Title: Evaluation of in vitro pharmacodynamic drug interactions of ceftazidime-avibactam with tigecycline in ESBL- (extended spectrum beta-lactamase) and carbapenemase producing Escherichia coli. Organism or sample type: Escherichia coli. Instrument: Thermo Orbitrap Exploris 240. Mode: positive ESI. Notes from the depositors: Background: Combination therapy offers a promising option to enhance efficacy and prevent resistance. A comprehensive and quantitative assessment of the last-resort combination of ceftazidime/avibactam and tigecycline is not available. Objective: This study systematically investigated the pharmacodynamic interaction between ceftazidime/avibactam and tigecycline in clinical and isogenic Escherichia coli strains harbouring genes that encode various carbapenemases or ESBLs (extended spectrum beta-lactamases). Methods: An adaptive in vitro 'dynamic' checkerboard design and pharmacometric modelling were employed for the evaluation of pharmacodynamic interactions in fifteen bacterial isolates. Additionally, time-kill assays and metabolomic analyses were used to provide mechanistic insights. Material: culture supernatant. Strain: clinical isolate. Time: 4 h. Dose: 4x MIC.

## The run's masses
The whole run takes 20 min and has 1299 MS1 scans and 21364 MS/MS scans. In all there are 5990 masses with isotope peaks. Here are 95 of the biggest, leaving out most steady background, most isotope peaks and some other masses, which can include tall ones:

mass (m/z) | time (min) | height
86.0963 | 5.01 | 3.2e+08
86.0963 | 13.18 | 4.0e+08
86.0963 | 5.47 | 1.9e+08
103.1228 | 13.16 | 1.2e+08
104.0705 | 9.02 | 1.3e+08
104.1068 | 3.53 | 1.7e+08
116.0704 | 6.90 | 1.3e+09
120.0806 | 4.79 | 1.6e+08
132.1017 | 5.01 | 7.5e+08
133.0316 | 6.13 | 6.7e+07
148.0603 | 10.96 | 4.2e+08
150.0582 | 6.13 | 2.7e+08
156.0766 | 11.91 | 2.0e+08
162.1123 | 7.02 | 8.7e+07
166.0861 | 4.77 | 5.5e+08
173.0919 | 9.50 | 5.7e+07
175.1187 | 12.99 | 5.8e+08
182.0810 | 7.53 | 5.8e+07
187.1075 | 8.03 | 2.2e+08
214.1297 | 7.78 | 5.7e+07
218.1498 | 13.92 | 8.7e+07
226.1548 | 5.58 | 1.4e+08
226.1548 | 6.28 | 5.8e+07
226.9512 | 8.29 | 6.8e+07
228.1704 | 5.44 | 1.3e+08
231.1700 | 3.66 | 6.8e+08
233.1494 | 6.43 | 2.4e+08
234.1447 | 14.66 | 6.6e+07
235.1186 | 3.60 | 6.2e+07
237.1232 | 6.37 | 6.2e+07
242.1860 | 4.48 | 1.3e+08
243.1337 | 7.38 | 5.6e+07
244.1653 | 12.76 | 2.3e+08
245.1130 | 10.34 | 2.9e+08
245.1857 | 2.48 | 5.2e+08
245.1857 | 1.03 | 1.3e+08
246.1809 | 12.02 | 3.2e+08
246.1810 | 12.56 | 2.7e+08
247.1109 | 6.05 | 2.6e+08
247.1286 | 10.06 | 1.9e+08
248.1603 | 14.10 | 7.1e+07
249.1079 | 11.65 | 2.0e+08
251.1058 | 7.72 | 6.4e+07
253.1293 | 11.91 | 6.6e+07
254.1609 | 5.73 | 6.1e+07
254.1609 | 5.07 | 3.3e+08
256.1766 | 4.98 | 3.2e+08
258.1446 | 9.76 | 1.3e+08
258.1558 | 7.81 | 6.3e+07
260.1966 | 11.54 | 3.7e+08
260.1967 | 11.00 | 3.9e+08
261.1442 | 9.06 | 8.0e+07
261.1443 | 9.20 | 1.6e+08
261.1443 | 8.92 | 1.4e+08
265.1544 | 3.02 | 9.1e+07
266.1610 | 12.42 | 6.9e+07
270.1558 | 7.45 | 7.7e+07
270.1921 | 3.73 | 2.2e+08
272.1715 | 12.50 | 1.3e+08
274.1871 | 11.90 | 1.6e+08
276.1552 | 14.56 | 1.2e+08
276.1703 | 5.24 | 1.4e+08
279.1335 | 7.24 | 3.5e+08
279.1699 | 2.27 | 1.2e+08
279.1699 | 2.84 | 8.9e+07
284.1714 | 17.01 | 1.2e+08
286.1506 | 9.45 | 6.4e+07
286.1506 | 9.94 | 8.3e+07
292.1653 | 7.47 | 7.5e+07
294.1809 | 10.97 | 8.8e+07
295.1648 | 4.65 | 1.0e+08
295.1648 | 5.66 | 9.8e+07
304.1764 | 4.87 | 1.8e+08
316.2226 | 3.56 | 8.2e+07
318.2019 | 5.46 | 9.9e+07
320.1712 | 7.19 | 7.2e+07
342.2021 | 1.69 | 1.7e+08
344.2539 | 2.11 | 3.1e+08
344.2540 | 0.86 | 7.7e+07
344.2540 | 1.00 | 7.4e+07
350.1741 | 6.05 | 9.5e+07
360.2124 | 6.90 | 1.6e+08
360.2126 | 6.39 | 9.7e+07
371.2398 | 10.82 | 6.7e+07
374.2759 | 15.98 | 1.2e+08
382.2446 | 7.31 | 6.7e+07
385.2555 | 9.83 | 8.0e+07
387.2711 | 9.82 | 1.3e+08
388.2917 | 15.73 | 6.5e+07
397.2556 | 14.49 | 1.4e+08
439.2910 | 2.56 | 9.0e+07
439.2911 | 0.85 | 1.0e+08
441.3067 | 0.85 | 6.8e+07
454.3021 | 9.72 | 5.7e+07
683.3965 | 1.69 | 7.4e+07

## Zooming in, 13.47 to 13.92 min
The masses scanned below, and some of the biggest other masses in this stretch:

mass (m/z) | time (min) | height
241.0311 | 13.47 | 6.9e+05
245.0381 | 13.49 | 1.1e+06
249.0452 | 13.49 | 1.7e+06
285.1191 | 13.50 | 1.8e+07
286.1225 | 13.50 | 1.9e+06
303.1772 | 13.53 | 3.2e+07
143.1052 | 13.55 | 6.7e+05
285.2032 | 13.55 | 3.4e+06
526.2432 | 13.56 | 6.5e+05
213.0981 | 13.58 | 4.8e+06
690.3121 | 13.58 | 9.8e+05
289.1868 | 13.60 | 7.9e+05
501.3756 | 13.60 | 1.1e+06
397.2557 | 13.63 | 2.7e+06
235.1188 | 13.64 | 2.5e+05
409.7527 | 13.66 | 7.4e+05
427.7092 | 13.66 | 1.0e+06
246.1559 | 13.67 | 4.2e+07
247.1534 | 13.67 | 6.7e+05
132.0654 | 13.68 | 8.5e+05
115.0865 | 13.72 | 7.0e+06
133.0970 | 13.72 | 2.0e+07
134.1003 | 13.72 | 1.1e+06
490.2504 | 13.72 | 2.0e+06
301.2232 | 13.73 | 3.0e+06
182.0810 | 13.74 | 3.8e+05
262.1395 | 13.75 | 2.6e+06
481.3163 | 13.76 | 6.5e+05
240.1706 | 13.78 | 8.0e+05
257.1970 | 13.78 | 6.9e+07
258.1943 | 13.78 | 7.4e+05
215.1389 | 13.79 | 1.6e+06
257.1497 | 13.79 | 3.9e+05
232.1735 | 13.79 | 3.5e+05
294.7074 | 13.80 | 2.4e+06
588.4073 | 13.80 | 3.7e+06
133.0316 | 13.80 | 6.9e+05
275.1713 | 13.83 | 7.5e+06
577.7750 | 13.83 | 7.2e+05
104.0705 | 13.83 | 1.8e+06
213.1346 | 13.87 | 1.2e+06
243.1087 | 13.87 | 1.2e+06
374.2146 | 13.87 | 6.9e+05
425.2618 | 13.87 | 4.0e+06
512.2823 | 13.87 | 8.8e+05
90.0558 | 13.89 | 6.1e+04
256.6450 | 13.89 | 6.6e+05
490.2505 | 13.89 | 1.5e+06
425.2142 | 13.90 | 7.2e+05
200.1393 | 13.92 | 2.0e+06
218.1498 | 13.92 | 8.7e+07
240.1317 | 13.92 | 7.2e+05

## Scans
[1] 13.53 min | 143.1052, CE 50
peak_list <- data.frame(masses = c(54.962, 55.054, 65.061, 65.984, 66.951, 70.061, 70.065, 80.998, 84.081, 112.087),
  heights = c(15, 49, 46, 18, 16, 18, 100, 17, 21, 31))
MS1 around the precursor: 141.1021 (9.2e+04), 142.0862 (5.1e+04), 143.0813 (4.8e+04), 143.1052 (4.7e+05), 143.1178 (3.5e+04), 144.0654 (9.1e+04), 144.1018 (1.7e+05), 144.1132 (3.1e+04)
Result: By mass alone: 112.087 C5H10N3+, 84.081 C5H10N+, 70.065 C4H8N+, 55.054 C4H7+. Possible markers: 84.081 (lysine or pipecolate immonium), 70.065 (proline immonium).

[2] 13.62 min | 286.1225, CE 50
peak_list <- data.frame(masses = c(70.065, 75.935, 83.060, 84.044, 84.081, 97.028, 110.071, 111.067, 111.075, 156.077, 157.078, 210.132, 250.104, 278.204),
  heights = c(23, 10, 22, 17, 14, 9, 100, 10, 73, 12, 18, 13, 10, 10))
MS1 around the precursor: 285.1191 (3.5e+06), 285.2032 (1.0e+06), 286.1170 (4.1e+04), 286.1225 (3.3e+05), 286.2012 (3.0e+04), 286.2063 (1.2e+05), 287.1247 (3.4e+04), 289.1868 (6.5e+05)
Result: Likely formula C11H16N4O5 ([M+H]+, ion C11H17N4O5+). Estimated probability 0.92. Likely class: Carboxylic acids and derivatives. The selected precursor is its M+1 isotope peak.

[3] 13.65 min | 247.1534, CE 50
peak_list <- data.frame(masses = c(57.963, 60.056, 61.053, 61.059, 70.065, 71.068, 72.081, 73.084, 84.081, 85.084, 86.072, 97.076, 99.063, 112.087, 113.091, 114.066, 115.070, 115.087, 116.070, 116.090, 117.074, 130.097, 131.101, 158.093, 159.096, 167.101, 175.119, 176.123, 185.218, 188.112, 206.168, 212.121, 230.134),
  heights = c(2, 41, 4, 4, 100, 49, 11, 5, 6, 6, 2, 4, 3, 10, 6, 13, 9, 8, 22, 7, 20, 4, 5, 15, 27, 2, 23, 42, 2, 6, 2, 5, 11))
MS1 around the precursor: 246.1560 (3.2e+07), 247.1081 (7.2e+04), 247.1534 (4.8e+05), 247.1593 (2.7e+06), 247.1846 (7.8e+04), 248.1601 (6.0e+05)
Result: By mass alone: 158.093 C6H12N3O2+, 115.087 C5H11N2O+, 114.066 C4H8N3O+, 112.087 C5H10N3+, 84.081 C5H10N+, 72.081 C4H10N+, 70.065 C4H8N+. Possible markers: 70.065 (proline immonium). The spectrum may be mixed.

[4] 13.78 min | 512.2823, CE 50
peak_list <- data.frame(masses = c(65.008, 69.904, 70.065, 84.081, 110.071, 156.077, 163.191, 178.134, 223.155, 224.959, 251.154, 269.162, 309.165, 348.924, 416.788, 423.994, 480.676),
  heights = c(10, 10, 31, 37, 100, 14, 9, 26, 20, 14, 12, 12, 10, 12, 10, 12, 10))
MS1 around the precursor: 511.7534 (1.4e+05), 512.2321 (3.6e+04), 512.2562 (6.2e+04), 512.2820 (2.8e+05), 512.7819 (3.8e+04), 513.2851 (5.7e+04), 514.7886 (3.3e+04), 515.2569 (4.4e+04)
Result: Likely formula C22H37N7O7 ([M+H]+, ion C22H38N7O7+). Estimated probability 0.90. Likely class: Polypeptides. A better scan would help confirm this.
Peaks:
m/z 309.165 C12H25N2O7+
m/z 269.162 C14H23NO4+•
m/z 251.154 C17H19N2+
m/z 223.155 C11H19N4O+
m/z 178.134 C10H16N3+
m/z 156.077 C6H10N3O2+
m/z 110.071 C5H8N3+
m/z 84.081 C5H10N+
m/z 70.065 C4H8N+
Structure candidates for C22H37N7O7 [M+H]+, most likely first:
0.06 CCC(C)C(NC(=O)C(N)Cc1cnc[nH]1)C(=O)NC(CCCCN)C(=O)NC(CC(=O)O)C(=O)O (in silico)
0.04 CC(C)CC(NC(=O)C(N)Cc1cnc[nH]1)C(=O)NC(CCCCN)C(=O)NC(CC(=O)O)C(=O)O (in silico)
0.90 not listed

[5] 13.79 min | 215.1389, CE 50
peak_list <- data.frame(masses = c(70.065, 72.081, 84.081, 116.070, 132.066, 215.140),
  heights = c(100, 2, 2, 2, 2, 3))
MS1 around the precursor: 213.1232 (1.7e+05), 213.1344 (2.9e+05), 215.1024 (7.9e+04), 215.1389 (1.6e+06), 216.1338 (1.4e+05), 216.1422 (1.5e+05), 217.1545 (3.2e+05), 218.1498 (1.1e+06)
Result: Likely H-Pro-Val-OH, CC(C)C(NC(=O)C1CCCN1)C(=O)O or a close isomer (C10H18N2O3, [M+H]+). Estimated probability 0.78. Likely class: Carboxylic acids and derivatives.
Peaks:
m/z 215.140 C10H19N2O3+ (precursor)
m/z 70.065 C4H8N+

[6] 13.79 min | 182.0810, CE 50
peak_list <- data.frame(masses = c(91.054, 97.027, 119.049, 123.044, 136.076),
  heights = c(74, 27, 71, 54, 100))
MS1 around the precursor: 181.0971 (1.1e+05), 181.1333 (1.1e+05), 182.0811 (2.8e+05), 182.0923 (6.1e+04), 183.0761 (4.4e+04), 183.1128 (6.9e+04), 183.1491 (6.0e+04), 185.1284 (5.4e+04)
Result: [M+H]+ of C9H11NO3; a weak lead is Tyrosine, NC(Cc1ccc(O)cc1)C(=O)O or something close to it. Estimated probability 0.53.
Peaks:
m/z 136.076 C8H10NO+
m/z 123.044 C7H7O2+
m/z 119.049 C8H7O+
m/z 97.027 C5H5O2+
m/z 91.054 C7H7+
Structure candidates for C9H11NO3 [M+H]+, most likely first:
0.37 Tyrosine, NC(Cc1ccc(O)cc1)C(=O)O
0.04 3-Hydroxyphenylalanine, NC(Cc1cccc(O)c1)C(=O)O
0.59 not listed

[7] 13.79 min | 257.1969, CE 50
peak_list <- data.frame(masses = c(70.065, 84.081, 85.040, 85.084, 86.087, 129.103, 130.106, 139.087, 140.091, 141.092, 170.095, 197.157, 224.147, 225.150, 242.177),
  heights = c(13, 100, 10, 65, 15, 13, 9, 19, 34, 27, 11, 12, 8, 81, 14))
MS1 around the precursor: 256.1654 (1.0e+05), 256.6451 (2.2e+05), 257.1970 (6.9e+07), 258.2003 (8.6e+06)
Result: Ion formula C12H25N4O2+; adduct and structure open. A better scan would help confirm this. Much of the strong signal is not assigned to this ion.

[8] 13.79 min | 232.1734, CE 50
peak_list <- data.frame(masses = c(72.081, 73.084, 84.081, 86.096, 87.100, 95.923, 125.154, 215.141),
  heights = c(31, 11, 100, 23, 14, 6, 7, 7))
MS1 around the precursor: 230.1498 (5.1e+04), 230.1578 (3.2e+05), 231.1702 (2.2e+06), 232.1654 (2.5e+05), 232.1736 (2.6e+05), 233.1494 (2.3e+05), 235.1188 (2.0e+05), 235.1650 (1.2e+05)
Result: Likely formula C11H22N2O3 ([M+H]+, ion C11H23N2O3+). Estimated probability 0.72. Likely class: Carboxylic acids and derivatives. The selected precursor is its M+1 isotope peak.

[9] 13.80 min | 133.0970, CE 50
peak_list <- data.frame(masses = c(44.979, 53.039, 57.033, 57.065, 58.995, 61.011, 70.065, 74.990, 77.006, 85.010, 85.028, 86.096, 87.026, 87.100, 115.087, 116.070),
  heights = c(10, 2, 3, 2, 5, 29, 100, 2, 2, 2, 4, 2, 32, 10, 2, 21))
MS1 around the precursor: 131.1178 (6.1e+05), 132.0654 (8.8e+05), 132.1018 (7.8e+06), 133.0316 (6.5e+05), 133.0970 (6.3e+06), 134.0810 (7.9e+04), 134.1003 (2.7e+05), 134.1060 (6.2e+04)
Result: Likely formula C5H12N2O2 ([M+H]+, ion C5H13N2O2+). Estimated probability 0.89. Likely class: Carboxylic acids and derivatives. A better scan would help confirm this.
Peaks:
m/z 116.070 C5H10NO2+
m/z 70.065 C4H8N+
Structure candidates for C5H12N2O2 [M+H]+, most likely first:
0.26 Ornithine, NCCCC(N)C(=O)O
0.74 not listed

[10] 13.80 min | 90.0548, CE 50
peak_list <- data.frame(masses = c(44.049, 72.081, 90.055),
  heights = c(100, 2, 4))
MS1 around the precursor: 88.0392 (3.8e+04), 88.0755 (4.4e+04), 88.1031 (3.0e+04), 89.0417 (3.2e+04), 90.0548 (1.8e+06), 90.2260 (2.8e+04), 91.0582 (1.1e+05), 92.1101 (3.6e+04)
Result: [M+H]+ of C3H7NO2; best candidate, uncertain: Alanine, CC(N)C(=O)O. Estimated probability 0.51. Likely class: Carboxylic acids and derivatives.
Peaks:
m/z 90.055 C3H8NO2+ (precursor)
m/z 44.049 C2H6N+
Structure candidates for C3H7NO2 [M+H]+, most likely first:
0.51 Alanine, CC(N)C(=O)O
0.13 Sarcosine, CNCC(=O)O
0.36 not listed

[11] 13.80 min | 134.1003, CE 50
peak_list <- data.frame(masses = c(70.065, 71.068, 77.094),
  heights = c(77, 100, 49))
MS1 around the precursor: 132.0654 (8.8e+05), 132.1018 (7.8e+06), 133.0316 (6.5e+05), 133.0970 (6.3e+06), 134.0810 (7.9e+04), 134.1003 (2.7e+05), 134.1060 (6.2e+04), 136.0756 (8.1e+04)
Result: Ion formula C5H13N2O2+; adduct and structure open. The selected precursor is its M+1 isotope peak.

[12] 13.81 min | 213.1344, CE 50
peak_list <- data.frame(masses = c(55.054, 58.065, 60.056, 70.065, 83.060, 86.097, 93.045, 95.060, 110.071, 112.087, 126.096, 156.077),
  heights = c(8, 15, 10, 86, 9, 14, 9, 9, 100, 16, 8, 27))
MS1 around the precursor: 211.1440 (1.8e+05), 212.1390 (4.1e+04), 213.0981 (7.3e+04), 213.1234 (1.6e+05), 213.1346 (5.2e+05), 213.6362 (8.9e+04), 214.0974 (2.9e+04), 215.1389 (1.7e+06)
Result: Likely formula C9H16N4O2 ([M+H]+, ion C9H17N4O2+). Estimated probability 0.73. Likely class: Carboxylic acids and derivatives.
Peaks:
m/z 156.077 C6H10N3O2+
m/z 112.087 C5H10N3+
m/z 110.071 C5H8N3+
m/z 95.060 C5H7N2+
m/z 93.045 C5H5N2+
m/z 86.097 C5H12N+
m/z 83.060 C4H7N2+
m/z 70.065 C4H8N+
m/z 58.065 C3H8N+
m/z 55.054 C4H7+

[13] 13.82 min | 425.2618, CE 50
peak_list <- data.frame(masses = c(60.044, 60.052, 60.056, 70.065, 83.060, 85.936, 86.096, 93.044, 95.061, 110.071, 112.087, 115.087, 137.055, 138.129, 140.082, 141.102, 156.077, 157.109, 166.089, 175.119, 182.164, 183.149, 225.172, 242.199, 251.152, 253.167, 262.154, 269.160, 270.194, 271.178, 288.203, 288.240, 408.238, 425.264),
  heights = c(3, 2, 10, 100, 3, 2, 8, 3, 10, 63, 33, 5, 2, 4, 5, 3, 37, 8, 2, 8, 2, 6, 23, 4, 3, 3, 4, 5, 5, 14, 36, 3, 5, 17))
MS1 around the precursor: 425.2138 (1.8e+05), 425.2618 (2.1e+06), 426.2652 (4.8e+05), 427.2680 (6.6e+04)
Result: Appears at about the same time as scan 12, and together they fit one molecule, C9H16N4O2, as [M+H]+ there and [2M+H]+ here. From this scan alone: [M+H]+ of C18H32N8O4; a weak lead is CC(C)CC(NC(=O)C(N)CCCN=C(N)N)C(=O)NC(Cc1cnc[nH]1)C(=O)O or something close to it. Estimated probability 0.52. Likely class: Polypeptides.
Peaks:
m/z 425.264 C18H33N8O4+ (precursor)
m/z 288.203 C12H26N5O3+
m/z 225.172 C11H21N4O+
m/z 183.149 C10H19N2O+
m/z 175.119 C6H15N4O2+
m/z 157.109 C6H13N4O+
m/z 156.077 C6H10N3O2+
m/z 140.082 C6H10N3O+
m/z 138.129 C9H16N+
m/z 115.087 C5H11N2O+
m/z 112.087 C5H10N3+
m/z 110.071 C5H8N3+
m/z 95.061 C5H7N2+
m/z 86.096 C5H12N+
m/z 70.065 C4H8N+
Structure candidates for C18H32N8O4 [M+H]+, most likely first:
0.13 CC(C)CC(NC(=O)C(N)CCCN=C(N)N)C(=O)NC(Cc1cnc[nH]1)C(=O)O
0.06 CCC(C)C(NC(=O)C(N)CCCN=C(N)N)C(=O)NC(Cc1cnc[nH]1)C(=O)O
0.81 not listed

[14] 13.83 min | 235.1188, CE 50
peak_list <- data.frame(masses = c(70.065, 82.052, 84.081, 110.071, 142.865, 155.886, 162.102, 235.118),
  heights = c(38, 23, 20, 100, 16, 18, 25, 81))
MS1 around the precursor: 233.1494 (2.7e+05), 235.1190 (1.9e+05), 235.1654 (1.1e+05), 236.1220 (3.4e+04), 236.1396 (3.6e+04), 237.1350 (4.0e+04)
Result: [M+H]+ of C11H14N4O2, probably Cyclo(his-pro), O=C1C(Cc2cnc[nH]2)N=C(O)C2CCCN12. Estimated probability 0.83. Likely class: Carboxylic acids and derivatives.
Peaks:
m/z 235.118 C11H15N4O2+ (precursor)
m/z 162.102 C9H12N3+
m/z 110.071 C5H8N3+ histidine immonium
m/z 84.081 C5H10N+
m/z 70.065 C4H8N+ pyrrolinium (proline/pyrrolidine immonium)
Structure candidates for C11H14N4O2 [M+H]+, most likely first:
0.83 Cyclo(his-pro), O=C1C(Cc2cnc[nH]2)N=C(O)C2CCCN12
0.17 not listed

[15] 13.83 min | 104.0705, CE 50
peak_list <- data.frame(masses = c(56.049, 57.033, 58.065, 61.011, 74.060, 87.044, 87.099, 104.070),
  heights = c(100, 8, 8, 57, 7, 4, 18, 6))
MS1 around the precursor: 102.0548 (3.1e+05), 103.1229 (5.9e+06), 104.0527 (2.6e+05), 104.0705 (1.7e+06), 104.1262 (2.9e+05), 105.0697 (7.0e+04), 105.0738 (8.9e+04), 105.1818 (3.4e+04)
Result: Likely formula C4H9NO2 ([M+H]+, ion C4H10NO2+). Estimated probability 0.86.
Peaks:
m/z 104.070 C4H10NO2+ (precursor)
m/z 87.044 C4H7O2+
m/z 74.060 C3H8NO+
m/z 58.065 C3H8N+
m/z 57.033 C3H5O+
m/z 56.049 C3H6N+
Structure candidates for C4H9NO2 [M+H]+, most likely first:
0.11 (3-aminooxetan-3-yl)methanol, NC1(CO)COC1
0.89 not listed

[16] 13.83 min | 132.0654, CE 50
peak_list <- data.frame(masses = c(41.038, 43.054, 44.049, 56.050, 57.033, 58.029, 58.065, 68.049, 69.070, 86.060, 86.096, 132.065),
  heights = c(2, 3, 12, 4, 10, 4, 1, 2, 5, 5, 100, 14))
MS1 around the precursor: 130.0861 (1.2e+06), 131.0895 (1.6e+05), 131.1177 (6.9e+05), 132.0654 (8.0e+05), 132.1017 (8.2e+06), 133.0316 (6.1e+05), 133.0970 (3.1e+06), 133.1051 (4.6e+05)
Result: Ion formula C5H10NO3+; adduct and structure open. Much of the strong signal is not assigned to this ion. The spectrum may be mixed.

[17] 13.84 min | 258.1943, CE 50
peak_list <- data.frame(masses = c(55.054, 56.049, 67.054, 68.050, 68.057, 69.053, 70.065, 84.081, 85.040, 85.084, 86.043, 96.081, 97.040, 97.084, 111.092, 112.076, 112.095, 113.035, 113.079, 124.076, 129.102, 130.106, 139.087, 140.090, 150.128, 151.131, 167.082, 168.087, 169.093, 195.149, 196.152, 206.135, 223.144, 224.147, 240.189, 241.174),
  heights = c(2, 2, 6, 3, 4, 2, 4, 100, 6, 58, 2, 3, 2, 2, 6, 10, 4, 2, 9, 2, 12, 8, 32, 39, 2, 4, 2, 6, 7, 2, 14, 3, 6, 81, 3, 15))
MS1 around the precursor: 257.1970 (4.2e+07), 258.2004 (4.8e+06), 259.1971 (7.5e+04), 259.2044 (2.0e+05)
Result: By mass alone: 139.087 C7H11N2O+, 129.102 C6H13N2O+, 111.092 C6H11N2+, 85.040 C3H5N2O+, 84.081 C5H10N+, 67.054 C5H7+. Possible markers: 84.081 (lysine or pipecolate immonium). The spectrum may be mixed.

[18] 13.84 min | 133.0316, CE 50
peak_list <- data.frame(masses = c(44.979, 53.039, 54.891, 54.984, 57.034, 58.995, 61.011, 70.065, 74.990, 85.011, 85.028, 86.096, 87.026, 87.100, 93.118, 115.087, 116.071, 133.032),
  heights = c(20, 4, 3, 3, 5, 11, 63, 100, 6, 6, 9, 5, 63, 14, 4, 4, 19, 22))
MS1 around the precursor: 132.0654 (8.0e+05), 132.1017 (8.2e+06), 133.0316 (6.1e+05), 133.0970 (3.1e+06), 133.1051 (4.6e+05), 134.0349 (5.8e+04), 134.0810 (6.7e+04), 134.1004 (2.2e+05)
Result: Mass differences fit CH2O2 to 87.026. By mass alone: 85.028 C4H5O2+, 57.034 C3H5O+. The spectrum may be mixed.

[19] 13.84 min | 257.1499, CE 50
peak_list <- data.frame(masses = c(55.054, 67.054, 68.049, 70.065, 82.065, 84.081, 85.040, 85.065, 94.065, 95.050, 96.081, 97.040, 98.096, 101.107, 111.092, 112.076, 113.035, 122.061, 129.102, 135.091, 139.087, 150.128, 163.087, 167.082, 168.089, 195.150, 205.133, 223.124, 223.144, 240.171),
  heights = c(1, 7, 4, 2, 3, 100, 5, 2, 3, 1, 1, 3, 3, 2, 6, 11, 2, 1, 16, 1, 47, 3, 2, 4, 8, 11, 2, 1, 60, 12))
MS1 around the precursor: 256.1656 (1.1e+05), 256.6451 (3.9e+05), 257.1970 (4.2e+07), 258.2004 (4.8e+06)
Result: Likely formula C12H20N2O4 ([M+H]+, ion C12H21N2O4+). Estimated probability 0.70. Likely class: Carboxylic acids and derivatives. A better scan would help confirm this. The spectrum may be mixed.
Peaks:
m/z 195.150 C11H19N2O+
m/z 139.087 C7H11N2O+
m/z 129.102 C6H13N2O+
m/z 112.076 C6H10NO+
m/z 111.092 C6H11N2+
m/z 85.040 C3H5N2O+
m/z 84.081 C5H10N+
m/z 68.049 C4H6N+
m/z 67.054 C5H7+
Structure candidates for C12H20N2O4 [M+H]+, most likely first:
0.09 CCC(C)C(NC(=O)CN1CCCC1=O)C(=O)O
0.05 CC(C)CC(NC(=O)C1CCCN1C=O)C(=O)O (in silico)
0.05 CCC(C)C(NC(=O)C1CCCN1C=O)C(=O)O (in silico)
0.03 CC(C)CC(NC(=O)CN1CCCC1=O)C(=O)O
0.78 not listed

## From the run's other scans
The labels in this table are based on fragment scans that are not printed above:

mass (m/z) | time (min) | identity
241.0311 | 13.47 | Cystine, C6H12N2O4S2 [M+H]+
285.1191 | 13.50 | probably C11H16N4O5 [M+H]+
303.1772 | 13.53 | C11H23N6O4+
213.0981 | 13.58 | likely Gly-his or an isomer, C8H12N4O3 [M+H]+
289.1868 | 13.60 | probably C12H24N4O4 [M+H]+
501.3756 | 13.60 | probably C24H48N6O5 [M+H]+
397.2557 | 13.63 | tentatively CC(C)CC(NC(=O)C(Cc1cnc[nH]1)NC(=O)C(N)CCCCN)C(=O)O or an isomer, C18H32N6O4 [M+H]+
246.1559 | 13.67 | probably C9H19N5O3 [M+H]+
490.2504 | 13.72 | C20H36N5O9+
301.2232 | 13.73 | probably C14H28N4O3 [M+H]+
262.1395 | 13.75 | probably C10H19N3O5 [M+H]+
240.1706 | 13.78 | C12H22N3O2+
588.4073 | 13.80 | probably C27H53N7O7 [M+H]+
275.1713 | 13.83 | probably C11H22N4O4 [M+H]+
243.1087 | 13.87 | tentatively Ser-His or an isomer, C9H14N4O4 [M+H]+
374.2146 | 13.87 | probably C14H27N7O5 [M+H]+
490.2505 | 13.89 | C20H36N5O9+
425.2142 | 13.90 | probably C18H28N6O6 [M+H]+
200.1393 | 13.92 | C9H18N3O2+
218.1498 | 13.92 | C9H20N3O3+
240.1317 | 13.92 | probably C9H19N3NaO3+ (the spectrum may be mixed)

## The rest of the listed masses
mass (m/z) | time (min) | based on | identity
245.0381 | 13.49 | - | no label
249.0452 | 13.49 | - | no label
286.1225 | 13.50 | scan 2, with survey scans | probably an isotope peak of 285.1191
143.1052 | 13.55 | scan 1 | no label
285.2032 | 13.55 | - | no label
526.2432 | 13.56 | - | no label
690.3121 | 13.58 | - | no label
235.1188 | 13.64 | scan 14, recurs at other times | likely Cyclo(his-pro), C11H14N4O2 [M+H]+ (perhaps background, or a peak's tail)
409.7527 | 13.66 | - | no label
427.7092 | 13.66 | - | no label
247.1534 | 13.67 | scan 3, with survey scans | probably an isotope peak of 246.1559
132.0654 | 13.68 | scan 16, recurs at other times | probably C5H10NO3+ (the spectrum may be mixed) (perhaps background, or a peak's tail)
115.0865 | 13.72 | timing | probably [M+H-H2O]+ of the molecule that gives 133.0970 (C5H12N2O2)
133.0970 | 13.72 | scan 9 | probably C5H12N2O2 [M+H]+
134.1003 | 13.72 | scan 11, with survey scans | probably an isotope peak of 133.0970
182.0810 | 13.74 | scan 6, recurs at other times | tentatively Tyrosine or an isomer, C9H11NO3 [M+H]+ (perhaps background, or a peak's tail)
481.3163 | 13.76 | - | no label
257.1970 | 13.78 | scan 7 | probably C12H25N4O2+ (the spectrum may be mixed)
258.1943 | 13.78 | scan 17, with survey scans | probably an isotope peak of 257.1970
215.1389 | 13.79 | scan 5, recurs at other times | likely H-Pro-Val-OH or an isomer, C10H18N2O3 [M+H]+ (perhaps background, or a peak's tail)
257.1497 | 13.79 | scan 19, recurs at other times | probably C12H20N2O4 [M+H]+ (the spectrum may be mixed) (perhaps background, or a peak's tail)
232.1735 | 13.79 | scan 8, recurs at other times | perhaps an isotope peak of C11H23N2O3+ (perhaps background, or a peak's tail)
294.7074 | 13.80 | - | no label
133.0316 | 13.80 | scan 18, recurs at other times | no label (perhaps background, or a peak's tail)
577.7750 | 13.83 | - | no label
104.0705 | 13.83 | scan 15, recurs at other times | probably C4H9NO2 [M+H]+ (perhaps background, or a peak's tail)
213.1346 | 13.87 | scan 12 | probably C9H16N4O2 [M+H]+
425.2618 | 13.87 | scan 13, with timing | tentatively CC(C)CC(NC(=O)C(N)CCCN=C(N)N)C(=O)NC(Cc1cnc[nH]1)C(=O)O or an isomer, C18H32N8O4 [M+H]+, though it may just be [2M+H]+ of the molecule that gives 213.1346 (C9H16N4O2)
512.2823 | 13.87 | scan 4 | probably C22H37N7O7 [M+H]+
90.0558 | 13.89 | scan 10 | tentatively Alanine, C3H7NO2 [M+H]+
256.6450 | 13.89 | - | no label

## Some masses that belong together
- At 13.72 min, 2 masses probably come from one molecule, C5H12N2O2: 133.0970 [M+H]+ and 115.0865 [M+H-H2O]+.